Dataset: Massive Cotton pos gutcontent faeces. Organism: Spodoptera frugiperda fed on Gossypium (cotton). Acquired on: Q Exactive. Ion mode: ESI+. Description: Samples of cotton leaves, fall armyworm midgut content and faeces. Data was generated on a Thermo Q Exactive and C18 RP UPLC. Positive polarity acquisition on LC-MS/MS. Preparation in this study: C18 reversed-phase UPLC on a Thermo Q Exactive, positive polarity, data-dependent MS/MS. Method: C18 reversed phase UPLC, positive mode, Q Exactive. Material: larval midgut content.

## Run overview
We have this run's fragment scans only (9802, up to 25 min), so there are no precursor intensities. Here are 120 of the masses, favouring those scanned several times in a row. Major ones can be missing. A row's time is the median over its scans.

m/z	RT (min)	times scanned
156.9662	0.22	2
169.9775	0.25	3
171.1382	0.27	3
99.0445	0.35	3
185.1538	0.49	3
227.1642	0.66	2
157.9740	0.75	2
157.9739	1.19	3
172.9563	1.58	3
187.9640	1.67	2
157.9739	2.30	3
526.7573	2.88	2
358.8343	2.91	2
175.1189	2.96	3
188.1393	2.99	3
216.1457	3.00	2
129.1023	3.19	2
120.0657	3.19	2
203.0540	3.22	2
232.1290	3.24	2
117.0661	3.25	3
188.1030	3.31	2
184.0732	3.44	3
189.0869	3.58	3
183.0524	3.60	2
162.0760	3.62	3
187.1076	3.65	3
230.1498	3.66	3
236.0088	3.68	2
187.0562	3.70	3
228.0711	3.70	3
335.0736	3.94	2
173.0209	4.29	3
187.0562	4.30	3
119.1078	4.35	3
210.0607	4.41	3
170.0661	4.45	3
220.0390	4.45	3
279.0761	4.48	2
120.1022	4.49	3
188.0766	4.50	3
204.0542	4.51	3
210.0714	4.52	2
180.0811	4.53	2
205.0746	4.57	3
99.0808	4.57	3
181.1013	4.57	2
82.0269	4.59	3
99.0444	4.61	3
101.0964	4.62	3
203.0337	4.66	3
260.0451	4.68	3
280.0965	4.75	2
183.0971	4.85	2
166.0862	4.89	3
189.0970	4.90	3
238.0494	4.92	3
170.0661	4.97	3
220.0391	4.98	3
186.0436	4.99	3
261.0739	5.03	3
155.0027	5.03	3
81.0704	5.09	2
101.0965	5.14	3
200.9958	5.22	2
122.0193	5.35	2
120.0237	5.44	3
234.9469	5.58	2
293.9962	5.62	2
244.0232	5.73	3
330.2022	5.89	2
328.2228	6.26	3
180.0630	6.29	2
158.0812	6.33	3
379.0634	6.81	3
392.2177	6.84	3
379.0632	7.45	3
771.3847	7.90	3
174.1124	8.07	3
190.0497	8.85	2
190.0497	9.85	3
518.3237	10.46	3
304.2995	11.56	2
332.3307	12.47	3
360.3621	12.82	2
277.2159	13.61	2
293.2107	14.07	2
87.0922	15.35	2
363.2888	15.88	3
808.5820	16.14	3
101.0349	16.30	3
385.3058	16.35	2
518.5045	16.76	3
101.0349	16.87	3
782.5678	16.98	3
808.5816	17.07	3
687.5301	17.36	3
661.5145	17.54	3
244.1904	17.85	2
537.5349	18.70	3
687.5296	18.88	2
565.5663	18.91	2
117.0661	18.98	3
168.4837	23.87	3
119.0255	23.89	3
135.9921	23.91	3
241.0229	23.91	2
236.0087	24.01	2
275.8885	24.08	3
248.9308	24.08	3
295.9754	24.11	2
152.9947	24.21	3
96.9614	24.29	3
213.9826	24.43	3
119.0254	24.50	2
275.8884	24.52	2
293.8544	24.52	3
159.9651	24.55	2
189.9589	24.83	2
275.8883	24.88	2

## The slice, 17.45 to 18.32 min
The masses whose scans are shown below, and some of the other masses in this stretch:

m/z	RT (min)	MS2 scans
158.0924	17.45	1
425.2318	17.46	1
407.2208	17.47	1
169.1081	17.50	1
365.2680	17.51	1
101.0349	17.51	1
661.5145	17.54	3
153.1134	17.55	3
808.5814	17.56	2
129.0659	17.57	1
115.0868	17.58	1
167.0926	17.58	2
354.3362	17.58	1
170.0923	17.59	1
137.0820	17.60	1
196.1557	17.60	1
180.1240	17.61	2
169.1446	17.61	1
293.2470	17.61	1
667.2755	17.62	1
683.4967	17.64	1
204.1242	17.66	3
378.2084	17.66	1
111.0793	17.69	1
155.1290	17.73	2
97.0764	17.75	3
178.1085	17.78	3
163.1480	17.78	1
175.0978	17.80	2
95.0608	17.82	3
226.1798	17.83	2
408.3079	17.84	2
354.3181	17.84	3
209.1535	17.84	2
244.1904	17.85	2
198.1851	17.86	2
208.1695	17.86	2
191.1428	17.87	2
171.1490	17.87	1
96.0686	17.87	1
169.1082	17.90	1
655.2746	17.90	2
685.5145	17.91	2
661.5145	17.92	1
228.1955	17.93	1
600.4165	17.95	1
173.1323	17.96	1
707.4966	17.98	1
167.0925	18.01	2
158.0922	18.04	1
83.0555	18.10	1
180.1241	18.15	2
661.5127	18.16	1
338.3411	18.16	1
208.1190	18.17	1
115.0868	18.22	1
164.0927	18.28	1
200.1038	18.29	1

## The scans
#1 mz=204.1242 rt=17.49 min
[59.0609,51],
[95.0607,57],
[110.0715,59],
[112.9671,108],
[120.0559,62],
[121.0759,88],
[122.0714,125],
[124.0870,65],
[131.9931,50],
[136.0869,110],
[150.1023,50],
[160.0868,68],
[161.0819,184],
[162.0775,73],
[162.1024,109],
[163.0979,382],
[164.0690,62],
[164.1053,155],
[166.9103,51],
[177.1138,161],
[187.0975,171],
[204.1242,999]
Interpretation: Composition C10H14N5+; not identified further.
Peaks:
m/z 204.1242 C10H14N5+ (precursor)
m/z 187.0975 C10H11N4+
m/z 164.1053 C8H12N4+•
m/z 163.0979 C8H11N4+
m/z 162.1024 C9H12N3+
m/z 162.0775 C7H8N5+
m/z 161.0819 C8H9N4+
m/z 160.0868 C9H10N3+
m/z 150.1023 C8H12N3+
m/z 136.0869 C7H10N3+
m/z 124.0870 C6H10N3+
m/z 122.0714 C6H8N3+
m/z 121.0759 C7H9N2+
m/z 120.0559 C6H6N3+
m/z 110.0715 C5H8N3+
m/z 95.0607 C5H7N2+
m/z 59.0609 C2H7N2+

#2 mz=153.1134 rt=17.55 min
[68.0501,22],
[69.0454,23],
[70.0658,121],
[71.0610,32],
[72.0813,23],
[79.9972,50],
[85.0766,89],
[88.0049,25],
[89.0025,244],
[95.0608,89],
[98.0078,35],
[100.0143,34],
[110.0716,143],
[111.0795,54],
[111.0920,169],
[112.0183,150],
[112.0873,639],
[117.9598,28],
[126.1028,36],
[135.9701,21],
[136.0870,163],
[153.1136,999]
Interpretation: Composition C7H13N4+; not identified further.
Peaks:
m/z 153.1136 C7H13N4+ (precursor)
m/z 136.0870 C7H10N3+
m/z 126.1028 C6H12N3+
m/z 112.0873 C5H10N3+
m/z 111.0920 C6H11N2+
m/z 110.0716 C5H8N3+
m/z 95.0608 C5H7N2+
m/z 85.0766 C4H9N2+
m/z 71.0610 C3H7N2+
m/z 70.0658 C4H8N+

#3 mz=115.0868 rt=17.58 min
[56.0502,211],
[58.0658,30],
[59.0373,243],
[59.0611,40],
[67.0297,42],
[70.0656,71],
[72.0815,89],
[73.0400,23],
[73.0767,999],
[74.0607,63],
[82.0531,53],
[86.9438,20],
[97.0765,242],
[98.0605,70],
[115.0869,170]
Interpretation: Likely formula C5H10N2O ([M+H]+, ion C5H11N2O+).
Peaks:
m/z 115.0869 C5H11N2O+ (precursor)
m/z 98.0605 C5H8NO+
m/z 97.0765 C5H9N2+
m/z 74.0607 C3H8NO+
m/z 73.0767 C3H9N2+
m/z 72.0815 C4H10N+
m/z 70.0656 C4H8N+
m/z 67.0297 C3H3N2+
m/z 56.0502 C3H6N+

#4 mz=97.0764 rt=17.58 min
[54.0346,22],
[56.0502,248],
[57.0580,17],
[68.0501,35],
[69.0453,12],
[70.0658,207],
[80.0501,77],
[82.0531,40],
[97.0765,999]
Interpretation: Composition C5H9N2+; not identified further.
Peaks:
m/z 97.0765 C5H9N2+ (precursor)
m/z 80.0501 C5H6N+
m/z 70.0658 C4H8N+
m/z 69.0453 C3H5N2+
m/z 68.0501 C4H6N+
m/z 56.0502 C3H6N+
m/z 54.0346 C3H4N+

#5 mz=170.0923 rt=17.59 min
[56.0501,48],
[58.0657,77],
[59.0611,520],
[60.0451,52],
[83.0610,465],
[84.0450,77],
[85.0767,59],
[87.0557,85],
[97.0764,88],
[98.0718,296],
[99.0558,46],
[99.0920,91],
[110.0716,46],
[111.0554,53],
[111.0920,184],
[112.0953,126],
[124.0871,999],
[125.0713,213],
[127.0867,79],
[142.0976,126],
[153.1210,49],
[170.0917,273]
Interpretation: Composition C7H12N3O2+; not identified further.
Peaks:
m/z 170.0917 C7H12N3O2+ (precursor)
m/z 142.0976 C6H12N3O+
m/z 127.0867 C6H11N2O+
m/z 125.0713 C6H9N2O+
m/z 124.0871 C6H10N3+
m/z 111.0920 C6H11N2+
m/z 111.0554 C5H7N2O+
m/z 110.0716 C5H8N3+
m/z 99.0920 C5H11N2+
m/z 99.0558 C4H7N2O+
m/z 98.0718 C4H8N3+
m/z 97.0764 C5H9N2+
m/z 87.0557 C3H7N2O+
m/z 85.0767 C4H9N2+
m/z 84.0450 C4H6NO+
m/z 83.0610 C4H7N2+
m/z 60.0451 C2H6NO+
m/z 59.0611 C2H7N2+
m/z 58.0657 C3H8N+
m/z 56.0501 C3H6N+

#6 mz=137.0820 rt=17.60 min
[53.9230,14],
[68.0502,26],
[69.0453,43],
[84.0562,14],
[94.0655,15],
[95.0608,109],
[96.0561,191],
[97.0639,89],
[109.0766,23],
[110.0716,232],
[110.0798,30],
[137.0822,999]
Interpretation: Composition C6H9N4+; not identified further.
Peaks:
m/z 137.0822 C6H9N4+ (precursor)
m/z 110.0716 C5H8N3+
m/z 96.0561 C4H6N3+
m/z 95.0608 C5H7N2+
m/z 84.0562 C3H6N3+
m/z 69.0453 C3H5N2+
m/z 68.0502 C4H6N+

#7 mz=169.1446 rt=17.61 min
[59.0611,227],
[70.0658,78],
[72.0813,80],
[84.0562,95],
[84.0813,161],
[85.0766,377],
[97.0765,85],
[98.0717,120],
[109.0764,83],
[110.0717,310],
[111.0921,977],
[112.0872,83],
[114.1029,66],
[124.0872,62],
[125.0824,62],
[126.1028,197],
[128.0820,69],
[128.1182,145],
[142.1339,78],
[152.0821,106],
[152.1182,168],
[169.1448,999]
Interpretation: Composition C8H17N4+; not identified further.
Peaks:
m/z 169.1448 C8H17N4+ (precursor)
m/z 152.1182 C8H14N3+
m/z 142.1339 C7H16N3+
m/z 128.1182 C6H14N3+
m/z 126.1028 C6H12N3+
m/z 125.0824 C5H9N4+
m/z 124.0872 C6H10N3+
m/z 114.1029 C5H12N3+
m/z 112.0872 C5H10N3+
m/z 111.0921 C6H11N2+
m/z 110.0717 C5H8N3+
m/z 109.0764 C6H9N2+
m/z 98.0717 C4H8N3+
m/z 97.0765 C5H9N2+
m/z 85.0766 C4H9N2+
m/z 84.0813 C5H10N+
m/z 84.0562 C3H6N3+
m/z 72.0813 C4H10N+
m/z 70.0658 C4H8N+
m/z 59.0611 C2H7N2+

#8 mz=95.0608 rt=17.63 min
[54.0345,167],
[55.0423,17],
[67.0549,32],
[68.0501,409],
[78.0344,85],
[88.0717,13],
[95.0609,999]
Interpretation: Composition C5H7N2+; not identified further.
Peaks:
m/z 95.0609 C5H7N2+ (precursor)
m/z 78.0344 C5H4N+
m/z 68.0501 C4H6N+
m/z 54.0345 C3H4N+

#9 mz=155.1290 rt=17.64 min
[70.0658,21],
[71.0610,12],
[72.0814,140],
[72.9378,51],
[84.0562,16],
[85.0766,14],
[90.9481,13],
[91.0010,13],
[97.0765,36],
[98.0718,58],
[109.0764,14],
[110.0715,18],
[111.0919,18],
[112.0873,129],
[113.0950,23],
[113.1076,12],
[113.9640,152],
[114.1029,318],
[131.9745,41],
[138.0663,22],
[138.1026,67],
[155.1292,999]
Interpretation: Composition C7H15N4+; not identified further.
Peaks:
m/z 155.1292 C7H15N4+ (precursor)
m/z 138.1026 C7H12N3+
m/z 114.1029 C5H12N3+
m/z 112.0873 C5H10N3+
m/z 111.0919 C6H11N2+
m/z 110.0715 C5H8N3+
m/z 109.0764 C6H9N2+
m/z 98.0718 C4H8N3+
m/z 97.0765 C5H9N2+
m/z 85.0766 C4H9N2+
m/z 84.0562 C3H6N3+
m/z 72.0814 C4H10N+
m/z 70.0658 C4H8N+

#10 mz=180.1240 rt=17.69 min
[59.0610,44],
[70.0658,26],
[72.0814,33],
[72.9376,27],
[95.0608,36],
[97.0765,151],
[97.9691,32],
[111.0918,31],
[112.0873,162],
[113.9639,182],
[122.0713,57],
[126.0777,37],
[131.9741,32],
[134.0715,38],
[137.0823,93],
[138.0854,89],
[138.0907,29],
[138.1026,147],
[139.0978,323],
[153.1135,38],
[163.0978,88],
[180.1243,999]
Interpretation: Composition C8H14N5+; not identified further.
Peaks:
m/z 180.1243 C8H14N5+ (precursor)
m/z 163.0978 C8H11N4+
m/z 153.1135 C7H13N4+
m/z 139.0978 C6H11N4+
m/z 138.1026 C7H12N3+
m/z 137.0823 C6H9N4+
m/z 134.0715 C7H8N3+
m/z 122.0713 C6H8N3+
m/z 112.0873 C5H10N3+
m/z 111.0918 C6H11N2+
m/z 97.0765 C5H9N2+
m/z 95.0608 C5H7N2+
m/z 72.0814 C4H10N+
m/z 70.0658 C4H8N+
m/z 59.0610 C2H7N2+

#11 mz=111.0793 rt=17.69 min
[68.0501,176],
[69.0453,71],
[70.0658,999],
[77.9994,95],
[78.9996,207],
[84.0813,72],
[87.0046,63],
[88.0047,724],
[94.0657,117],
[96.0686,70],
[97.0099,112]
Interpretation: Small ions: 70.0658 C4H8N+, 69.0453 C3H5N2+, 68.0501 C4H6N+.

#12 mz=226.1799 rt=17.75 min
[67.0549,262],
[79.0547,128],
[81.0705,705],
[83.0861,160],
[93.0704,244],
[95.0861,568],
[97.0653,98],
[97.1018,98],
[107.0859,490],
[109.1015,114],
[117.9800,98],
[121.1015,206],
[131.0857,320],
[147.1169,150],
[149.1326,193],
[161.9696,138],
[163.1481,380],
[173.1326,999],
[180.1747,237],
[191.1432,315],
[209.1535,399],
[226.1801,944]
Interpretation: Composition C13H24NO2+; not identified further.
Peaks:
m/z 226.1801 C13H24NO2+ (precursor)
m/z 209.1535 C13H21O2+
m/z 191.1432 C13H19O+
m/z 180.1747 C12H22N+
m/z 173.1326 C13H17+
m/z 163.1481 C12H19+
m/z 149.1326 C11H17+
m/z 147.1169 C11H15+
m/z 131.0857 C10H11+
m/z 121.1015 C9H13+
m/z 109.1015 C8H13+
m/z 107.0859 C8H11+
m/z 97.1018 C7H13+
m/z 97.0653 C6H9O+
m/z 95.0861 C7H11+
m/z 93.0704 C7H9+
m/z 83.0861 C6H11+
m/z 81.0705 C6H9+
m/z 79.0547 C6H7+
m/z 67.0549 C5H7+

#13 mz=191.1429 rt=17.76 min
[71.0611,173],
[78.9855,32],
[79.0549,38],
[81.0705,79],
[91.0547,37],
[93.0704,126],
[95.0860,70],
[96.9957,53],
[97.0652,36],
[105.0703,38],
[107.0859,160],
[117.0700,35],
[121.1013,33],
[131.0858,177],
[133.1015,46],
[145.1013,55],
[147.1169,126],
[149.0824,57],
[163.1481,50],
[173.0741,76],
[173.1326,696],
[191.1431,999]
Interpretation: Composition C13H19O+; not identified further.
Peaks:
m/z 191.1431 C13H19O+ (precursor)
m/z 173.1326 C13H17+
m/z 163.1481 C12H19+
m/z 147.1169 C11H15+
m/z 145.1013 C11H13+
m/z 133.1015 C10H13+
m/z 131.0858 C10H11+
m/z 121.1013 C9H13+
m/z 117.0700 C9H9+
m/z 107.0859 C8H11+
m/z 105.0703 C8H9+
m/z 97.0652 C6H9O+
m/z 95.0860 C7H11+
m/z 93.0704 C7H9+
m/z 91.0547 C7H7+
m/z 81.0705 C6H9+
m/z 79.0549 C6H7+

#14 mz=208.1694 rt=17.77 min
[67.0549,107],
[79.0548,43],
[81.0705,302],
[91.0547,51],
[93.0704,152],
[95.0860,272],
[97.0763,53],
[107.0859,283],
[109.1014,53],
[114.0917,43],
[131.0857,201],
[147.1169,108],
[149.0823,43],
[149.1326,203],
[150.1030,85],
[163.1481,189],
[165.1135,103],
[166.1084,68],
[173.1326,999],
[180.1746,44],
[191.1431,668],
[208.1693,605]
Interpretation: Composition C13H22NO+; not identified further.
Peaks:
m/z 208.1693 C13H22NO+ (precursor)
m/z 191.1431 C13H19O+
m/z 180.1746 C12H22N+
m/z 173.1326 C13H17+
m/z 163.1481 C12H19+
m/z 149.1326 C11H17+
m/z 147.1169 C11H15+
m/z 131.0857 C10H11+
m/z 114.0917 C6H12NO+
m/z 109.1014 C8H13+
m/z 107.0859 C8H11+
m/z 95.0860 C7H11+
m/z 93.0704 C7H9+
m/z 91.0547 C7H7+
m/z 81.0705 C6H9+
m/z 79.0548 C6H7+
m/z 67.0549 C5H7+

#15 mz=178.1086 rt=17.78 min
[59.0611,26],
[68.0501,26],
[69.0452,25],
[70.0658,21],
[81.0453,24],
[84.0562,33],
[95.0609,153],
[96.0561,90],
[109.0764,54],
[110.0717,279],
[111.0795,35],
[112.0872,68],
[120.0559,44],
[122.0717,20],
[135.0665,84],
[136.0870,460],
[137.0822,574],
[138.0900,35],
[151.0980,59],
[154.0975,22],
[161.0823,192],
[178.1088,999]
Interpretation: Composition C8H12N5+; not identified further.
Peaks:
m/z 178.1088 C8H12N5+ (precursor)
m/z 161.0823 C8H9N4+
m/z 151.0980 C7H11N4+
m/z 137.0822 C6H9N4+
m/z 136.0870 C7H10N3+
m/z 135.0665 C6H7N4+
m/z 120.0559 C6H6N3+
m/z 112.0872 C5H10N3+
m/z 110.0717 C5H8N3+
m/z 109.0764 C6H9N2+
m/z 96.0561 C4H6N3+
m/z 95.0609 C5H7N2+
m/z 84.0562 C3H6N3+
m/z 81.0453 C4H5N2+
m/z 69.0452 C3H5N2+
m/z 68.0501 C4H6N+
m/z 59.0611 C2H7N2+

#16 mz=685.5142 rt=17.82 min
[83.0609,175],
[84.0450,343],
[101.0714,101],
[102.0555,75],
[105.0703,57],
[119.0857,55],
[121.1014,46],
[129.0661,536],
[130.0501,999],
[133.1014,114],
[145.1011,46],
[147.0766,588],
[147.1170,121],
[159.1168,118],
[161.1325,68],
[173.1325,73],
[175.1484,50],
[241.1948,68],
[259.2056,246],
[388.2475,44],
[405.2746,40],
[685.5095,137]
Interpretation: Likely formula C41H68N2O6 ([M+H]+, ion C41H69N2O6+). Likely class: Carboxylic acids and derivatives.
Structure candidates for C41H68N2O6 [M+H]+, most likely first:
0.43 CCCCCC=CCC=CCCCCCCCC(=O)OC(C)C=CCC=CCC=CCCCCCCCC(=O)NC(CCC(N)=O)C(=O)O
0.57 none of these
Peaks:
m/z 685.5095 C41H69N2O6+ (precursor)
m/z 405.2746 C23H37N2O4+
m/z 259.2056 C18H27O+
m/z 175.1484 C13H19+
m/z 173.1325 C13H17+
m/z 161.1325 C12H17+
m/z 159.1168 C12H15+
m/z 147.1170 C11H15+
m/z 147.0766 C5H11N2O3+
m/z 145.1011 C11H13+
m/z 133.1014 C10H13+
m/z 130.0501 C5H8NO3+
m/z 129.0661 C5H9N2O2+
m/z 121.1014 C9H13+
m/z 119.0857 C9H11+
m/z 105.0703 C8H9+
m/z 102.0555 C4H8NO2+
m/z 101.0714 C4H9N2O+
m/z 84.0450 C4H6NO+
m/z 83.0609 C4H7N2+

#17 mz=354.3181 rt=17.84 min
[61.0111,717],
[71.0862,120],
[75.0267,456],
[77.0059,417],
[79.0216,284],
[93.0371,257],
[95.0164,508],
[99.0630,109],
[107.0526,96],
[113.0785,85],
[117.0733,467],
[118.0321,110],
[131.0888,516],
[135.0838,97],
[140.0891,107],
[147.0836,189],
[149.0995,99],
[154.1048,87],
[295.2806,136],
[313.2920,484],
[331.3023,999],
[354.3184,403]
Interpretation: Small ions: 71.0862 C5H11+.

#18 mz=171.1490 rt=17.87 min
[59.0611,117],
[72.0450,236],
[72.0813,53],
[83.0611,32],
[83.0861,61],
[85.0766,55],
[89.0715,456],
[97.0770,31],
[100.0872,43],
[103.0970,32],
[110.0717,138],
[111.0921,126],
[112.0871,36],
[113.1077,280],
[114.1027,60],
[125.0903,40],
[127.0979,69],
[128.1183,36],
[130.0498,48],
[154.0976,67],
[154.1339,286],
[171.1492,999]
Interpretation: [M+H]+ of C9H18N2O; best candidate, uncertain: 3-Cyclohexyl-1,1-dimethylurea, CN(C)C(=O)NC1CCCCC1.
Structure candidates for C9H18N2O [M+H]+, most likely first:
0.65 3-Cyclohexyl-1,1-dimethylurea, CN(C)C(=O)NC1CCCCC1
0.35 none of these
Peaks:
m/z 171.1492 C9H19N2O+ (precursor)
m/z 113.1077 C6H13N2+
m/z 111.0921 C6H11N2+
m/z 97.0770 C5H9N2+
m/z 89.0715 C3H9N2O+
m/z 85.0766 C4H9N2+
m/z 83.0861 C6H11+
m/z 83.0611 C4H7N2+
m/z 72.0813 C4H10N+
m/z 72.0450 C3H6NO+
m/z 59.0611 C2H7N2+

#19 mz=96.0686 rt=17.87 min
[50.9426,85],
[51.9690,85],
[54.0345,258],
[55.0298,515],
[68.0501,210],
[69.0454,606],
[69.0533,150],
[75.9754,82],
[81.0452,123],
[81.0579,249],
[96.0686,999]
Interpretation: Small ions: 81.0452 C4H5N2+, 69.0454 C3H5N2+, 68.0501 C4H6N+.

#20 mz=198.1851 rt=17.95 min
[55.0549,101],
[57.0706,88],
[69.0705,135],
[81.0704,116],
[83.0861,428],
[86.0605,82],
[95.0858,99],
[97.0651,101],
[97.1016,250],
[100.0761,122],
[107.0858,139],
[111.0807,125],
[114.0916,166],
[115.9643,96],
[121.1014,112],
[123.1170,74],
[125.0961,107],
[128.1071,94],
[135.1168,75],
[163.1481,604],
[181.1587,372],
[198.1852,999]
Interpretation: Level 3: related to the [M+H-H2O]+ ion of 12-Hydroxy lauric acid, O=C(O)CCCCCCCCCCCO, with +HN -O (-0.9840 Da). (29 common, 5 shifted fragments) Ion formula C12H24NO+. Probably O replaced by NH (such as acid to amide); the site is not known.
Peaks:
m/z 198.1852 C12H24NO+ (precursor)
m/z 181.1587 C12H21O+
m/z 163.1481 C12H19+
m/z 135.1168 C10H15+
m/z 128.1071 C7H14NO+
m/z 125.0961 C8H13O+
m/z 123.1170 C9H15+
m/z 121.1014 C9H13+
m/z 114.0916 C6H12NO+
m/z 111.0807 C7H11O+
m/z 107.0858 C8H11+
m/z 100.0761 C5H10NO+
m/z 97.1016 C7H13+
m/z 97.0651 C6H9O+
m/z 95.0858 C7H11+
m/z 83.0861 C6H11+
m/z 81.0704 C6H9+
m/z 69.0705 C5H9+
m/z 57.0706 C4H9+
m/z 55.0549 C4H7+

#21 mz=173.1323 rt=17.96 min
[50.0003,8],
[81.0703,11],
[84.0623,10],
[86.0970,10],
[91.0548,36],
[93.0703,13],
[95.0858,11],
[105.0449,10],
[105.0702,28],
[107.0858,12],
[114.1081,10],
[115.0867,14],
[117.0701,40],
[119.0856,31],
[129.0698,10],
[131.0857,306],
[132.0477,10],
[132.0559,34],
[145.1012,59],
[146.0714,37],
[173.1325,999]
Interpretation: Composition C13H17+; not identified further.
Peaks:
m/z 173.1325 C13H17+ (precursor)
m/z 145.1012 C11H13+
m/z 131.0857 C10H11+
m/z 119.0856 C9H11+
m/z 117.0701 C9H9+
m/z 105.0702 C8H9+
m/z 93.0703 C7H9+
m/z 91.0548 C7H7+

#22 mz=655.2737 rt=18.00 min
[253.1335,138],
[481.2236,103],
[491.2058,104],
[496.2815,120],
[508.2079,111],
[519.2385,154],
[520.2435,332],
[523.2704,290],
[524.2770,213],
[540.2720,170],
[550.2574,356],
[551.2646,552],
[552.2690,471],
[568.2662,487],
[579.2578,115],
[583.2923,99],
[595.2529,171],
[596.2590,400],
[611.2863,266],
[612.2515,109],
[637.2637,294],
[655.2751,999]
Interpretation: Precursor loses CO2 to 611.2863. Formula candidates: C35H42F2N2O6P+ 0.74; C34H40N4NaO8+ 0.26. The first would be C35H41F2N2O6P as [M+H]+. Under C35H42F2N2O6P+: fragments: 637.2637 C35H40F2N2O5P+, 611.2863 C34H42F2N2O4P+, 596.2590 C33H40FNO6P+, 583.2923 C33H42F2N2O3P+, 508.2079 C26H33F2NO5P+, 496.2815 C34H36F2N+, 253.1335 C16H17N2O+.

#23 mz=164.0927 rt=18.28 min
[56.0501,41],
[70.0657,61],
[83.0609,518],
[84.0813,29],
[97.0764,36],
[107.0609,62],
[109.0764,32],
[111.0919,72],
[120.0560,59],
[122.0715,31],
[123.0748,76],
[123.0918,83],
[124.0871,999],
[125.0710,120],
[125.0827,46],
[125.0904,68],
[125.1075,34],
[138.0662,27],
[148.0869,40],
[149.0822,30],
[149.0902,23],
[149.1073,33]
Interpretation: Composition C7H10N5+; not identified further. May be an in-source fragment.
Peaks:
m/z 125.0827 C5H9N4+
m/z 124.0871 C6H10N3+
m/z 120.0560 C6H6N3+
m/z 107.0609 C6H7N2+
m/z 83.0609 C4H7N2+
m/z 70.0657 C4H8N+
m/z 56.0501 C3H6N+

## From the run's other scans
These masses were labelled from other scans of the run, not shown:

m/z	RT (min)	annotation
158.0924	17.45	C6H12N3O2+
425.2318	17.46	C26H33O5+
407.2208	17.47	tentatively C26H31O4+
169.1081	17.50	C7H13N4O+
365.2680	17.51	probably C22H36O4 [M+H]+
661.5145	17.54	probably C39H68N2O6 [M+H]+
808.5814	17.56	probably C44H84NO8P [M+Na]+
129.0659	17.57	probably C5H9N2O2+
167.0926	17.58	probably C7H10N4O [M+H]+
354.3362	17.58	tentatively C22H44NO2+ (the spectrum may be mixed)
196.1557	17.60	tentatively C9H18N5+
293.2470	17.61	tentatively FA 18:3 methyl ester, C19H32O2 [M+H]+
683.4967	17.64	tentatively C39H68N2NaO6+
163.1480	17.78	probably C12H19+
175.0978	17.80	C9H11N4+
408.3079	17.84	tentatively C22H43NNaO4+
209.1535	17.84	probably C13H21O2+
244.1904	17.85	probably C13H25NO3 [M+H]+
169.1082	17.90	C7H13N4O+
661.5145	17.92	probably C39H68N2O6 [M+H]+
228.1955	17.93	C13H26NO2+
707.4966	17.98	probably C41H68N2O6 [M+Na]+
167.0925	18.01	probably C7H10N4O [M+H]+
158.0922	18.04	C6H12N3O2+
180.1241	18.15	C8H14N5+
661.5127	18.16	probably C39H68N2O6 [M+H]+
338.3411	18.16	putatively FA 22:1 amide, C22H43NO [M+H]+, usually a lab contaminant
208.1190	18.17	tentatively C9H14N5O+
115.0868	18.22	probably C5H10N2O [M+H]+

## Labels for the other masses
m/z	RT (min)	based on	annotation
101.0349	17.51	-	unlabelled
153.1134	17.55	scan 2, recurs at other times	C7H13N4+ (perhaps background, or a peak's tail)
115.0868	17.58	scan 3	probably C5H10N2O [M+H]+
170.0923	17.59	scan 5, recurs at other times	C7H12N3O2+ (perhaps background, or a peak's tail)
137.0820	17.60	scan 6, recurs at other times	C6H9N4+ (perhaps background, or a peak's tail)
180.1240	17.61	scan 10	C8H14N5+
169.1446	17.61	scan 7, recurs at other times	C8H17N4+ (perhaps background, or a peak's tail)
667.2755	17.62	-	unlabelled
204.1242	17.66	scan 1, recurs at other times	C10H14N5+ (perhaps background, or a peak's tail)
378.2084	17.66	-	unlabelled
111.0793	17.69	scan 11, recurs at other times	unlabelled (perhaps background, or a peak's tail)
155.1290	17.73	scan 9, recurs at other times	C7H15N4+ (perhaps background, or a peak's tail)
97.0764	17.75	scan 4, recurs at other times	C5H9N2+ (perhaps background, or a peak's tail)
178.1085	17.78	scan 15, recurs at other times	C8H12N5+ (perhaps background, or a peak's tail)
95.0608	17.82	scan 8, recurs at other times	C5H7N2+ (perhaps background, or a peak's tail)
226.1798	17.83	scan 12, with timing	probably [M+H-H2O]+ of the molecule that gives 244.1904 (C13H25NO3)
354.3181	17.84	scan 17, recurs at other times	unlabelled (perhaps background, or a peak's tail)
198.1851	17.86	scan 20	C12H24NO+
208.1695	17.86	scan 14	C13H22NO+
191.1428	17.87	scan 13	C13H19O+
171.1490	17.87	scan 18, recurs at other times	tentatively 3-Cyclohexyl-1,1-dimethylurea, C9H18N2O [M+H]+ (perhaps background, or a peak's tail)
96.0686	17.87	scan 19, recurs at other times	unlabelled (perhaps background, or a peak's tail)
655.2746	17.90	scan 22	unlabelled
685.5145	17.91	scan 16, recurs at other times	probably C41H68N2O6 [M+H]+ (perhaps background, or a peak's tail)
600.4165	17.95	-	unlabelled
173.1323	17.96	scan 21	C13H17+
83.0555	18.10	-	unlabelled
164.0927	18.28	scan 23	probably C7H10N5+
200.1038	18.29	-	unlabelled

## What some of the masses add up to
- At 17.85 min, 2 masses probably come from one molecule, C13H25NO3: 244.1904 [M+H]+ and 226.1798 [M+H-H2O]+.